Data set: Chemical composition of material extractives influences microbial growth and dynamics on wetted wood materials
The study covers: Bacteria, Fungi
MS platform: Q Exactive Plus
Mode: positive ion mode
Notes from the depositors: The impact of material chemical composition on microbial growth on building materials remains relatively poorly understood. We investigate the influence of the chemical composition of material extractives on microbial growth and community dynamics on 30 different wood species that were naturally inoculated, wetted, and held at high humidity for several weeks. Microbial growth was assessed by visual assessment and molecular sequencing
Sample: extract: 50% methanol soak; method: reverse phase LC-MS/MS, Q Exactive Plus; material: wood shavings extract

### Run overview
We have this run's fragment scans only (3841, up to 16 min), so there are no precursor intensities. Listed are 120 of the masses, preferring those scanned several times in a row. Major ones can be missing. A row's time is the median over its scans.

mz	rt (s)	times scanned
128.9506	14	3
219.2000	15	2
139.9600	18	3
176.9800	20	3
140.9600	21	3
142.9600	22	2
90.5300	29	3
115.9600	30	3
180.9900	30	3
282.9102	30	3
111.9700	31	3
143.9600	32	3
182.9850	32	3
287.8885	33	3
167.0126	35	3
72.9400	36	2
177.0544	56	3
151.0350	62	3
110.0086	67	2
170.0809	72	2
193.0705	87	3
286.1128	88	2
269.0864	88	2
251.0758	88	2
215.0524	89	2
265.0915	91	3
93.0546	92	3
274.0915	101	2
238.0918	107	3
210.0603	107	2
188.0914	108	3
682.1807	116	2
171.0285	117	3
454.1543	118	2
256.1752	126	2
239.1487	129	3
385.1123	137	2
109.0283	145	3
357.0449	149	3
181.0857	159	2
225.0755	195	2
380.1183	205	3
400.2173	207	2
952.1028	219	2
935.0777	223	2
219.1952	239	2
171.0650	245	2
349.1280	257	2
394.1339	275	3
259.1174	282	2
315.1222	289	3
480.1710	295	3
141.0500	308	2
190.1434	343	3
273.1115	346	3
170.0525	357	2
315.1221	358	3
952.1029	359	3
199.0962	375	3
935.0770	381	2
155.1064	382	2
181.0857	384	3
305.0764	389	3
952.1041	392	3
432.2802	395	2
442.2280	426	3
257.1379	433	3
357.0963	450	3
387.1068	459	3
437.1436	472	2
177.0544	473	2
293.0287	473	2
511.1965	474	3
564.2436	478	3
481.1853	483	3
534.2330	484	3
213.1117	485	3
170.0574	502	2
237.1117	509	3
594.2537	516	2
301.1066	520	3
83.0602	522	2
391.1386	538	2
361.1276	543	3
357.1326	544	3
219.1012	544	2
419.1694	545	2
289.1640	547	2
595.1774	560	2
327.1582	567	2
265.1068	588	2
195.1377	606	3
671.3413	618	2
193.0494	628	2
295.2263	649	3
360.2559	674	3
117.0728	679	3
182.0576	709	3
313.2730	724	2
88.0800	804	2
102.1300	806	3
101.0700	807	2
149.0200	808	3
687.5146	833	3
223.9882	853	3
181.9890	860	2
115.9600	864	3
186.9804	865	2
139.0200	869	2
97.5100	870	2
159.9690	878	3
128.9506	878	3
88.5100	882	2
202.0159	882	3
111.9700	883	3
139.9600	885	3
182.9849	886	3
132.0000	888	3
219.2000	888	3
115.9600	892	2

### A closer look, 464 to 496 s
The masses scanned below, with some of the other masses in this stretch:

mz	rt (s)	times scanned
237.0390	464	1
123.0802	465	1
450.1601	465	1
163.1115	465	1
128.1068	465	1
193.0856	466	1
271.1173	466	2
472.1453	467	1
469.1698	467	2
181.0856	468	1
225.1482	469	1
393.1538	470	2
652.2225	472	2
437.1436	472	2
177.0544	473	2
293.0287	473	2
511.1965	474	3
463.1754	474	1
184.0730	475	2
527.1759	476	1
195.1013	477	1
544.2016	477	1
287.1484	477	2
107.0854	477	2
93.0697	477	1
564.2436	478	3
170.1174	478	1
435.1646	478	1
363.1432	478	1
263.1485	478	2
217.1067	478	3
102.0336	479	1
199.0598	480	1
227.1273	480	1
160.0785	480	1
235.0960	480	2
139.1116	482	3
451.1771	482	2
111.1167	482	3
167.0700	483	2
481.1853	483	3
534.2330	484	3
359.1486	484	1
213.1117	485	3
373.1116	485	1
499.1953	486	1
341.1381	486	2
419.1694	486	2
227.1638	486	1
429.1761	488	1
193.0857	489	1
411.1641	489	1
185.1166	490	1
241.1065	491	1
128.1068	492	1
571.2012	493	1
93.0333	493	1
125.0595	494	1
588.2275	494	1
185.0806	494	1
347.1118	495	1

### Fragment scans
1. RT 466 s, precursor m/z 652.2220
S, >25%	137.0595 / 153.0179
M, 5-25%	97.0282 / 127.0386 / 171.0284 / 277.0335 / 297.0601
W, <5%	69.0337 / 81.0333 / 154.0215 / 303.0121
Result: Best ion formula, uncertain: C30H38NO15+.
Peaks: 97.0282 C5H5O2+; 127.0386 C6H7O3+; 137.0595 C8H9O2+; 153.0179 C7H5O4+; 171.0284 C7H7O5+; 277.0335 C13H9O7+; 297.0601 C13H13O8+

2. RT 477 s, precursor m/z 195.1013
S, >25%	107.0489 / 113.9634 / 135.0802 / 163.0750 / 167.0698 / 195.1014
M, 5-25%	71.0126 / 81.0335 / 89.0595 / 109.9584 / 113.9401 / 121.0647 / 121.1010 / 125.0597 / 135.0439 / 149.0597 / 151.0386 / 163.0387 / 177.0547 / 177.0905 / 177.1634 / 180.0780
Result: C11H15O3+; most likely C11H14O3 as [M+H]+. No structure assigned.
Peaks: 71.0126 C3H3O2+; 81.0335 C5H5O+; 107.0489 C7H7O+ (loss of C4H8O2); 121.0647 C8H9O+ (loss of C3H6O2); 121.1010 C9H13+ (loss of C2H2O3); 125.0597 C7H9O2+ (loss of C4H6O); 135.0439 C8H7O2+ (loss of C3H8O); 135.0802 C9H11O+ (loss of C2H4O2); 149.0597 C9H9O2+ (loss of C2H6O); 151.0386 C8H7O3+ (loss of C3H8); 163.0750 C10H11O2+ (loss of CH4O); 167.0698 C9H11O3+ (loss of C2H4); 177.0905 C11H13O2+ (loss of H2O); 195.1014 C11H15O3+ (precursor)

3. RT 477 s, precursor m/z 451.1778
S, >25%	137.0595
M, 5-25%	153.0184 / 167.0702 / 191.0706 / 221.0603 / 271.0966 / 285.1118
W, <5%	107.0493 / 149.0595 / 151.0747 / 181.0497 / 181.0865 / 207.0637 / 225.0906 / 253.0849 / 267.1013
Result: C26H27O7+; most likely C26H26O7 as [M+H]+. No structure assigned.
Peaks: 137.0595 C8H9O2+; 149.0595 C9H9O2+; 153.0184 C7H5O4+; 167.0702 C9H11O3+; 191.0706 C11H11O3+; 221.0603 C15H9O2+; 267.1013 C17H15O3+; 271.0966 C16H15O4+; 285.1118 C17H17O4+
Chance of each structure for C26H26O7 [M+H]+: 0.36 COc1cc(C2Oc3cc(OCCO)c4c(c3CC2O)CCc2cc(O)ccc2-4)ccc1O; 0.64 something else

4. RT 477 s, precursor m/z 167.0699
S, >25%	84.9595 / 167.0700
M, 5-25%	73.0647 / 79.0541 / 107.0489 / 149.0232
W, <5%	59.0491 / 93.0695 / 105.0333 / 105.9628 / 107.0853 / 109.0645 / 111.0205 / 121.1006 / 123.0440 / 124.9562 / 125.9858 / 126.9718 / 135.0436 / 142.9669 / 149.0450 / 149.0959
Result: C9H11O3+; most likely C9H10O3 as [M+H]+. No structure assigned.

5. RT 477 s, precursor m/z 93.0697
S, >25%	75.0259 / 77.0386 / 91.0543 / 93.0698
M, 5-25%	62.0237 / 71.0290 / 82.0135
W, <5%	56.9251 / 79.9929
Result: Composition C7H9+; not identified further. Some main peaks are unassigned, so the spectrum may be mixed.

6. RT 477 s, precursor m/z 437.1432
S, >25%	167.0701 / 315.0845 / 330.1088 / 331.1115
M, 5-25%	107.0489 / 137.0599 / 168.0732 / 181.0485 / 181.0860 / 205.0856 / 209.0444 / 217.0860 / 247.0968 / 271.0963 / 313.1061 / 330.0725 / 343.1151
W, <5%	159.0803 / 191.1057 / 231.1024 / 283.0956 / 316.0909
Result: Best ion formula, uncertain: C21H25O10+.
Peaks: 107.0489 C7H7O+; 137.0599 C8H9O2+; 159.0803 C11H11O+; 167.0701 C9H11O3+; 181.0485 C9H9O4+; 181.0860 C10H13O3+; 191.1057 C12H15O2+; 205.0856 C12H13O3+; 209.0444 C10H9O5+; 217.0860 C13H13O3+; 231.1024 C14H15O3+; 247.0968 C14H15O4+; 271.0963 C16H15O4+; 283.0956 C17H15O4+; 313.1061 C18H17O5+; 315.0845 C17H15O6+; 330.1088 C18H18O6+•; 343.1151 C19H19O6+ (loss of C2H6O4)

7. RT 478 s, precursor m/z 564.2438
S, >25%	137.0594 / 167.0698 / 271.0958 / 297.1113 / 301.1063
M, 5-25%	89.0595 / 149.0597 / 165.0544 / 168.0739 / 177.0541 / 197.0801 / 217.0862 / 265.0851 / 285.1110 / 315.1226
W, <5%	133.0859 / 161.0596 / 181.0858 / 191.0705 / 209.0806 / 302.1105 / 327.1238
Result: C28H38NO11+; most likely C28H34O11 as [M+NH4]+. No structure assigned.
Peaks: 89.0595 C4H9O2+; 133.0859 C6H13O3+; 137.0594 C8H9O2+; 149.0597 C9H9O2+; 165.0544 C9H9O3+; 167.0698 C9H11O3+; 177.0541 C10H9O3+; 191.0705 C11H11O3+; 197.0801 C10H13O4+; 209.0806 C11H13O4+; 217.0862 C13H13O3+; 265.0851 C17H13O3+; 271.0958 C16H15O4+; 285.1110 C17H17O4+; 297.1113 C18H17O4+; 301.1063 C17H17O5+; 315.1226 C18H19O5+

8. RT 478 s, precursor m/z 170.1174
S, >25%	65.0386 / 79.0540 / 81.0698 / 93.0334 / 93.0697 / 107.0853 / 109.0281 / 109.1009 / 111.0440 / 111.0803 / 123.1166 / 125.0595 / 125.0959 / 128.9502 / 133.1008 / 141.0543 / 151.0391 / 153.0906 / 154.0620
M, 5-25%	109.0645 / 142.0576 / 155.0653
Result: C9H16NO2+; most likely C9H12O2 as [M+NH4]+. No structure assigned.
Peaks: 65.0386 C5H5+; 79.0540 C6H7+ (loss of C3H9NO2); 81.0698 C6H9+ (loss of C3H7NO2); 93.0334 C6H5O+; 93.0697 C7H9+ (loss of C2H7NO2); 107.0853 C8H11+ (loss of CH5NO2); 109.0645 C7H9O+ (loss of C2H7NO); 109.1009 C8H13+ (loss of CH3NO2); 111.0440 C6H7O2+ (loss of C3H9N); 111.0803 C7H11O+ (loss of C2H5NO); 125.0595 C7H9O2+ (loss of C2H7N); 125.0959 C8H13O+ (loss of CH3NO); 153.0906 C9H13O2+ (loss of NH3)

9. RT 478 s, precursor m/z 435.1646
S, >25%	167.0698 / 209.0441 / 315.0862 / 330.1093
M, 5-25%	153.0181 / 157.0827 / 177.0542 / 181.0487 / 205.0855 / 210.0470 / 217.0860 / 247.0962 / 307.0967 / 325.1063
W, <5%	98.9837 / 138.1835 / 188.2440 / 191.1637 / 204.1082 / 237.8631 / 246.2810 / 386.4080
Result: Tentative formulas, best first: C22H27O9+ 0.86. If right, neutral C22H26O9, [M+H]+. Assuming C22H27O9+: peaks explained: 325.1063 C19H17O5+, 315.0862 C17H15O6+, 307.0967 C19H15O4+, 247.0962 C14H15O4+, 217.0860 C13H13O3+, 209.0441 C10H9O5+, 205.0855 C12H13O3+, 181.0487 C9H9O4+, 177.0542 C10H9O3+, 167.0698 C9H11O3+, 153.0181 C7H5O4+. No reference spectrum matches.

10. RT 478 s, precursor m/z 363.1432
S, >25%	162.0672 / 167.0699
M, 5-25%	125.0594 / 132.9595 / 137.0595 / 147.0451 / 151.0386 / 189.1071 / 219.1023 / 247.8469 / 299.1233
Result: Composition C19H23O7+; not identified further.
Peaks: 125.0594 C7H9O2+; 137.0595 C8H9O2+; 151.0386 C8H7O3+; 162.0672 C10H10O2+•; 167.0699 C9H11O3+; 219.1023 C13H15O3+

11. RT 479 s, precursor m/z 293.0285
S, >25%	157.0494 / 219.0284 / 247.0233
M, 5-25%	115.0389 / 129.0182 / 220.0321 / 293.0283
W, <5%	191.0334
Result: C13H9O8+; most likely C13H8O8 as [M+H]+. No structure assigned.
Peaks: 129.0182 C5H5O4+; 219.0284 C11H7O5+ (loss of C2H2O3); 247.0233 C12H7O6+ (loss of CH2O2); 293.0283 C13H9O8+ (precursor)
Chance of each structure for C13H8O8 [M+H]+: 0.18 Brevifolincarboxylic acid, O=C1CC(C(=O)O)c2c1oc(=O)c1cc(O)c(O)c(O)c21; 0.04 O=C(O)C1Cc2c(oc(=O)c3cc(O)c(O)c(O)c23)C1=O; 0.04 O=C(O)Cc1c2c3c(cc(O)c(O)c3oc1=O)C(=O)OC2; 0.74 something else

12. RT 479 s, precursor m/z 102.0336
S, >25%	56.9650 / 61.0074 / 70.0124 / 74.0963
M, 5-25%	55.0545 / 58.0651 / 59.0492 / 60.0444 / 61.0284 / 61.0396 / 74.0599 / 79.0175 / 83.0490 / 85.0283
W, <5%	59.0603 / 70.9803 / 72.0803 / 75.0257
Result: Formula: undetermined. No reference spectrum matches.

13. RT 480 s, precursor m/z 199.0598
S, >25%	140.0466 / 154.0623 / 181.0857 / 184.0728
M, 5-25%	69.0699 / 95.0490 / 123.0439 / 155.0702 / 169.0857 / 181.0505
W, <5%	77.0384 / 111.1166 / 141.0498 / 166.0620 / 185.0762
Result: Mass differences fit CO2 to 155.0702. Low-mass fragments fit 155.0702 C8H11O3+, 69.0699 C5H9+. Formula: undetermined. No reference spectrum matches.

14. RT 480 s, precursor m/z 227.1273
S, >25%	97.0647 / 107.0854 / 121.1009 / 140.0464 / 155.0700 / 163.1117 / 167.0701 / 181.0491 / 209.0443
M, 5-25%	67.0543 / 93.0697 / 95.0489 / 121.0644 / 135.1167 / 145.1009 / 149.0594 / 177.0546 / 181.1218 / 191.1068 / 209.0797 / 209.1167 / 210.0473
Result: C12H19O4+; most likely C12H18O4 as [M+H]+. No structure assigned.
Peaks: 67.0543 C5H7+; 93.0697 C7H9+; 95.0489 C6H7O+; 97.0647 C6H9O+; 107.0854 C8H11+; 121.0644 C8H9O+; 121.1009 C9H13+; 135.1167 C10H15+ (loss of C2H4O4); 140.0464 C7H8O3+•; 145.1009 C11H13+; 149.0594 C9H9O2+; 155.0700 C8H11O3+ (loss of C4H8O); 163.1117 C11H15O+ (loss of CH2O2 + H2O); 167.0701 C9H11O3+ (loss of C3H8O); 181.1218 C11H17O2+ (loss of CH2O2); 191.1068 C12H15O2+ (loss of 2 H2O); 209.1167 C12H17O3+ (loss of H2O)

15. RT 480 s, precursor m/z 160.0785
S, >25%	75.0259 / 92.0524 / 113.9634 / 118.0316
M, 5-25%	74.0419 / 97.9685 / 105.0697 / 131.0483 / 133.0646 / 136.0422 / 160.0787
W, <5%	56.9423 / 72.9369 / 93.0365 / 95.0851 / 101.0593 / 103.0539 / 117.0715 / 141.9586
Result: Mass differences fit C3H6 to 118.0316. Tentative formulas, best first: C7H14NOS+ 0.41. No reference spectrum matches.

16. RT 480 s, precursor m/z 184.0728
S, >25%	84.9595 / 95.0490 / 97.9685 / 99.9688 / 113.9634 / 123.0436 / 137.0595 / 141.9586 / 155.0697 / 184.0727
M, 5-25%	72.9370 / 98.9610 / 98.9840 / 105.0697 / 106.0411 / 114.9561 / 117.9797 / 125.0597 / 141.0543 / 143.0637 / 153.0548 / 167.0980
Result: Best ion formula, uncertain: C5H15NO4P+. The call may need more than this one scan. Some main peaks are unassigned, so the spectrum may be mixed.

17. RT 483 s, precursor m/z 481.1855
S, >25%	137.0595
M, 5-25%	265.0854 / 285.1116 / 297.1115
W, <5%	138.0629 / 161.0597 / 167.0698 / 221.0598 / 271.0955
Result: Best ion formula, uncertain: C27H29O8+.
Peaks: 137.0595 C8H9O2+; 265.0854 C17H13O3+; 271.0955 C16H15O4+; 285.1116 C17H17O4+; 297.1115 C18H17O4+

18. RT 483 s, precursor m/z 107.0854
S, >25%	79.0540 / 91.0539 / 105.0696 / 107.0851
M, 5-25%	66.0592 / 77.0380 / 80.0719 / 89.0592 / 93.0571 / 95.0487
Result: Composition C8H11+; not identified further.
Peaks: 77.0380 C6H5+ (loss of C2H6); 79.0540 C6H7+ (loss of C2H4); 91.0539 C7H7+ (loss of CH4); 107.0851 C8H11+ (precursor)
Chance of each structure for C8H12O [M+H-H2O]+: 0.07 2,5-dimethylcyclohexa-2,4-dien-1-ol, CC1=CC=C(C)C(O)C1; 0.06 1,5-dimethylcyclohexa-2,4-dien-1-ol, CC1=CC=CC(C)(O)C1; 0.05 1,4-dimethylcyclohexa-2,4-dien-1-ol, CC1=CCC(C)(O)C=C1; 0.82 something else

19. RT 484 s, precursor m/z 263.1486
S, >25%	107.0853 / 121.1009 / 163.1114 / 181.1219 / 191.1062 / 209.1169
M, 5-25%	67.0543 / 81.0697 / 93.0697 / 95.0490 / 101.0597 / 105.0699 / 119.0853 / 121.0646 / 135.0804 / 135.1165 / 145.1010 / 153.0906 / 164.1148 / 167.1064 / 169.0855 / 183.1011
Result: C12H23O6+; most likely C12H22O6 as [M+H]+. No structure assigned.
Peaks: 67.0543 C5H7+; 81.0697 C6H9+; 93.0697 C7H9+; 95.0490 C6H7O+; 101.0597 C5H9O2+; 105.0699 C8H9+; 107.0853 C8H11+; 119.0853 C9H11+; 121.0646 C8H9O+; 121.1009 C9H13+; 135.0804 C9H11O+; 135.1165 C10H15+; 145.1010 C11H13+; 153.0906 C9H13O2+; 163.1114 C11H15O+; 167.1064 C10H15O2+; 169.0855 C9H13O3+; 181.1219 C11H17O2+; 183.1011 C10H15O3+; 191.1062 C12H15O2+; 209.1169 C12H17O3+ (loss of 3 H2O)

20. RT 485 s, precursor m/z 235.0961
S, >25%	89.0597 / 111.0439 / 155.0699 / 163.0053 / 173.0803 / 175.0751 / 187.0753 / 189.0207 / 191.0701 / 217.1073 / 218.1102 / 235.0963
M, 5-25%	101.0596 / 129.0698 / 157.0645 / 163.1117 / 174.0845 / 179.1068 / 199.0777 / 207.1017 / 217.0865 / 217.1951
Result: Composition C13H15O4+; not identified further.
Peaks: 89.0597 C4H9O2+; 101.0596 C5H9O2+; 111.0439 C6H7O2+; 129.0698 C10H9+; 155.0699 C8H11O3+ (loss of C5H4O); 157.0645 C11H9O+ (loss of C2H6O3); 163.1117 C11H15O+ (loss of C2O3); 175.0751 C11H11O2+ (loss of C2H4O2); 179.1068 C11H15O2+ (loss of C2O2); 187.0753 C12H11O2+ (loss of CH4O2); 191.0701 C11H11O3+ (loss of C2H4O); 207.1017 C12H15O3+ (loss of CO); 217.0865 C13H13O3+ (loss of H2O); 235.0963 C13H15O4+ (precursor)

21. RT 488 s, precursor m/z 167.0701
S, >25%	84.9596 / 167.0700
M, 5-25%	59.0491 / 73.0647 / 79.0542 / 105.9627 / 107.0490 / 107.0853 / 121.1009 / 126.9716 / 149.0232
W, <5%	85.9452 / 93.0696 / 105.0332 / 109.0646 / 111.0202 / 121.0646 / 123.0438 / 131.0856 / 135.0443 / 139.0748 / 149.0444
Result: C9H11O3+; most likely C9H10O3 as [M+H]+. No structure assigned.

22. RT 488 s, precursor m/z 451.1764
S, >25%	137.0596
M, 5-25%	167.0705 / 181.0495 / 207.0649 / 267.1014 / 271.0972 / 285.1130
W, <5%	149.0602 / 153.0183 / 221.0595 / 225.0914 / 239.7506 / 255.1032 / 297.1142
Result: C26H27O7+; most likely C26H26O7 as [M+H]+. No structure assigned.
Peaks: 137.0596 C8H9O2+; 167.0705 C9H11O3+; 181.0495 C9H9O4+; 207.0649 C11H11O4+; 267.1014 C17H15O3+; 271.0972 C16H15O4+; 285.1130 C17H17O4+
Chance of each structure for C26H26O7 [M+H]+: 0.37 COc1cc(C2Oc3cc(OCCO)c4c(c3CC2O)CCc2cc(O)ccc2-4)ccc1O; 0.63 something else

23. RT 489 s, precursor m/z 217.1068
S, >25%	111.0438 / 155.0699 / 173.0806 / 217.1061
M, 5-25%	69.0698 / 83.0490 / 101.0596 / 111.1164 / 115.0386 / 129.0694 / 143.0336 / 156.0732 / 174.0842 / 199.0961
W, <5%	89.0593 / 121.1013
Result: Tentatively Lactone G (AA-DEG), O=C1CCCCC(=O)OCCOCCO1 (C10H16O5, [M+H]+).
Peaks: 69.0698 C5H9+; 83.0490 C5H7O+; 89.0593 C4H9O2+; 101.0596 C5H9O2+; 111.0438 C6H7O2+; 111.1164 C8H15+; 115.0386 C5H7O3+; 121.1013 C9H13+ (loss of CH4O5); 143.0336 C6H7O4+ (loss of C4H10O); 155.0699 C8H11O3+ (loss of C2H6O2); 173.0806 C8H13O4+ (loss of C2H4O); 199.0961 C10H15O4+ (loss of H2O); 217.1061 C10H17O5+ (precursor)
Chance of each structure for C10H16O5 [M+H]+: 0.61 Lactone G (AA-DEG), O=C1CCCCC(=O)OCCOCCO1; 0.39 something else

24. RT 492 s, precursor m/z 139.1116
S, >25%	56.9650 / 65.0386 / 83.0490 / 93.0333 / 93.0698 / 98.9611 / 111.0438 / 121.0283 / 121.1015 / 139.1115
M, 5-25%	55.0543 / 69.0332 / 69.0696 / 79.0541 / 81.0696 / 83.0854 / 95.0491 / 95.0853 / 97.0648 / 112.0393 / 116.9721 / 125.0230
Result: Composition C9H15O+; not identified further.

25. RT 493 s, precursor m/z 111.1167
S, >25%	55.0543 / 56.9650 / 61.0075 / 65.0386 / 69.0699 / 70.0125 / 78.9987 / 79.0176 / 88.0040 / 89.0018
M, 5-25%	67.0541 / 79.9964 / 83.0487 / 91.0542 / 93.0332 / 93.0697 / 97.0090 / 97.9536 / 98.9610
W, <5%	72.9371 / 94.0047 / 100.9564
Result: Best ion formula, uncertain: C8H15+. Possibly formed in the source. Some main peaks are unassigned, so the spectrum may be mixed.

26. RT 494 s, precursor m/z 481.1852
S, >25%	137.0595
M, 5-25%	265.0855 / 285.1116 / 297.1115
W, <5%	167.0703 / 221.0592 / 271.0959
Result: Best ion formula, uncertain: C27H29O8+.
Peaks: 137.0595 C8H9O2+; 265.0855 C17H13O3+; 285.1116 C17H17O4+; 297.1115 C18H17O4+

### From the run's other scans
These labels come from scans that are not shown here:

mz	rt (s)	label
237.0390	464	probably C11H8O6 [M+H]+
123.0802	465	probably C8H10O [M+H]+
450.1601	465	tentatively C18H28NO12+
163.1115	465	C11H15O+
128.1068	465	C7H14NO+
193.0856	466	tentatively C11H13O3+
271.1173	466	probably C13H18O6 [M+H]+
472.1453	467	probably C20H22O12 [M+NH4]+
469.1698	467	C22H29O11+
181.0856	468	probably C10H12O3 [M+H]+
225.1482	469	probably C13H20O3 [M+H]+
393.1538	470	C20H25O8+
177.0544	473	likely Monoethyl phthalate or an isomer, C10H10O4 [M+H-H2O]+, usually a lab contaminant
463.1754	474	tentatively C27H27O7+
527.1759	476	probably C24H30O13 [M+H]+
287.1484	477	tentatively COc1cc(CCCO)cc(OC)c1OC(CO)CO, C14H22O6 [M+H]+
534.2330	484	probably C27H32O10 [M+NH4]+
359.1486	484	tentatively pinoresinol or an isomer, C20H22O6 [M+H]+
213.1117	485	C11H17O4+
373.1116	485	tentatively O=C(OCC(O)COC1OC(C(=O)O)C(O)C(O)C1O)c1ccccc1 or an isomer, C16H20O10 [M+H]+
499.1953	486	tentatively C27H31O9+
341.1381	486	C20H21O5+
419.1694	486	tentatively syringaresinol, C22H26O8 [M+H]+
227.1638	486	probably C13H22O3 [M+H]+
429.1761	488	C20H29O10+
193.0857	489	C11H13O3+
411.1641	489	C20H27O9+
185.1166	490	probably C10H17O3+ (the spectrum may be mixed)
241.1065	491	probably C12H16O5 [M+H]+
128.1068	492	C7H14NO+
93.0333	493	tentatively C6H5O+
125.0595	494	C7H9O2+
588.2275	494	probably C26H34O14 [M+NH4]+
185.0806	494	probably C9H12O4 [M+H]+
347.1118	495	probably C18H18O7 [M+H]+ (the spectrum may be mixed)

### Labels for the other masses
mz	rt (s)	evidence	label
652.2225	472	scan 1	tentatively C30H38NO15+
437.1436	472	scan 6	tentatively C21H25O10+
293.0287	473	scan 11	probably C13H8O8 [M+H]+
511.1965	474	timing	probably [M+H-2H2O]+ of the molecule that gives 564.2436 (C28H34O11)
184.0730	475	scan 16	tentatively C5H15NO4P+ (the spectrum may be mixed)
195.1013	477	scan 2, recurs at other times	probably C11H14O3 [M+H]+ (perhaps background, or a peak's tail)
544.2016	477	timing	probably [M+NH4]+ of the molecule that gives 527.1759 (C24H30O13)
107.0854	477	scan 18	C8H11+
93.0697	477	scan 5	probably C7H9+ (the spectrum may be mixed)
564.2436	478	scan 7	probably C28H34O11 [M+NH4]+
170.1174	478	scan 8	probably C9H12O2 [M+NH4]+
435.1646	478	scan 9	not assigned
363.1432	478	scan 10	C19H23O7+
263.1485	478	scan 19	probably C12H22O6 [M+H]+
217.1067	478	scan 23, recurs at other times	tentatively Lactone G (AA-DEG), C10H16O5 [M+H]+, usually a lab contaminant (perhaps background, or a peak's tail)
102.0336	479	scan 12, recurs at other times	not assigned (perhaps background, or a peak's tail)
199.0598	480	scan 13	not assigned
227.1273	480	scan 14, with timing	probably [M+H-2H2O]+ of the molecule that gives 263.1485 (C12H22O6)
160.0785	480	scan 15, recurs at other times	not assigned (perhaps background, or a peak's tail)
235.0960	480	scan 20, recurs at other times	C13H15O4+ (perhaps background, or a peak's tail)
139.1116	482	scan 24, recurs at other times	probably C9H15O+ (perhaps background, or a peak's tail)
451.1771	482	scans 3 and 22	probably C26H26O7 [M+H]+
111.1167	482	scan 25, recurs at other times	tentatively C8H15+ (the spectrum may be mixed) (perhaps background, or a peak's tail)
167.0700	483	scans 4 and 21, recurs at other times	probably C9H10O3 [M+H]+ (perhaps background, or a peak's tail)
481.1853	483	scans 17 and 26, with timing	probably [M+H-2H2O]+ of the molecule that gives 534.2330 (C27H32O10)
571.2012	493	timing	probably [M+H]+ of the molecule that gives 588.2275 (C26H34O14)

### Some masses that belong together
- At 476 s, 2 masses probably come from one molecule, C24H30O13: 527.1759 [M+H]+ and 544.2016 [M+NH4]+.
- At 478 s, 2 masses probably come from one molecule, C28H34O11: 564.2436 [M+NH4]+ and 511.1965 [M+H-2H2O]+.
- At 478 s, 2 masses probably come from one molecule, C12H22O6: 263.1485 [M+H]+ and 227.1273 [M+H-2H2O]+.
- At 484 s, 2 masses probably come from one molecule, C27H32O10: 534.2330 [M+NH4]+ and 481.1853 [M+H-2H2O]+.
- At 494 s, 2 masses probably come from one molecule, C26H34O14: 588.2275 [M+NH4]+ and 571.2012 [M+H]+.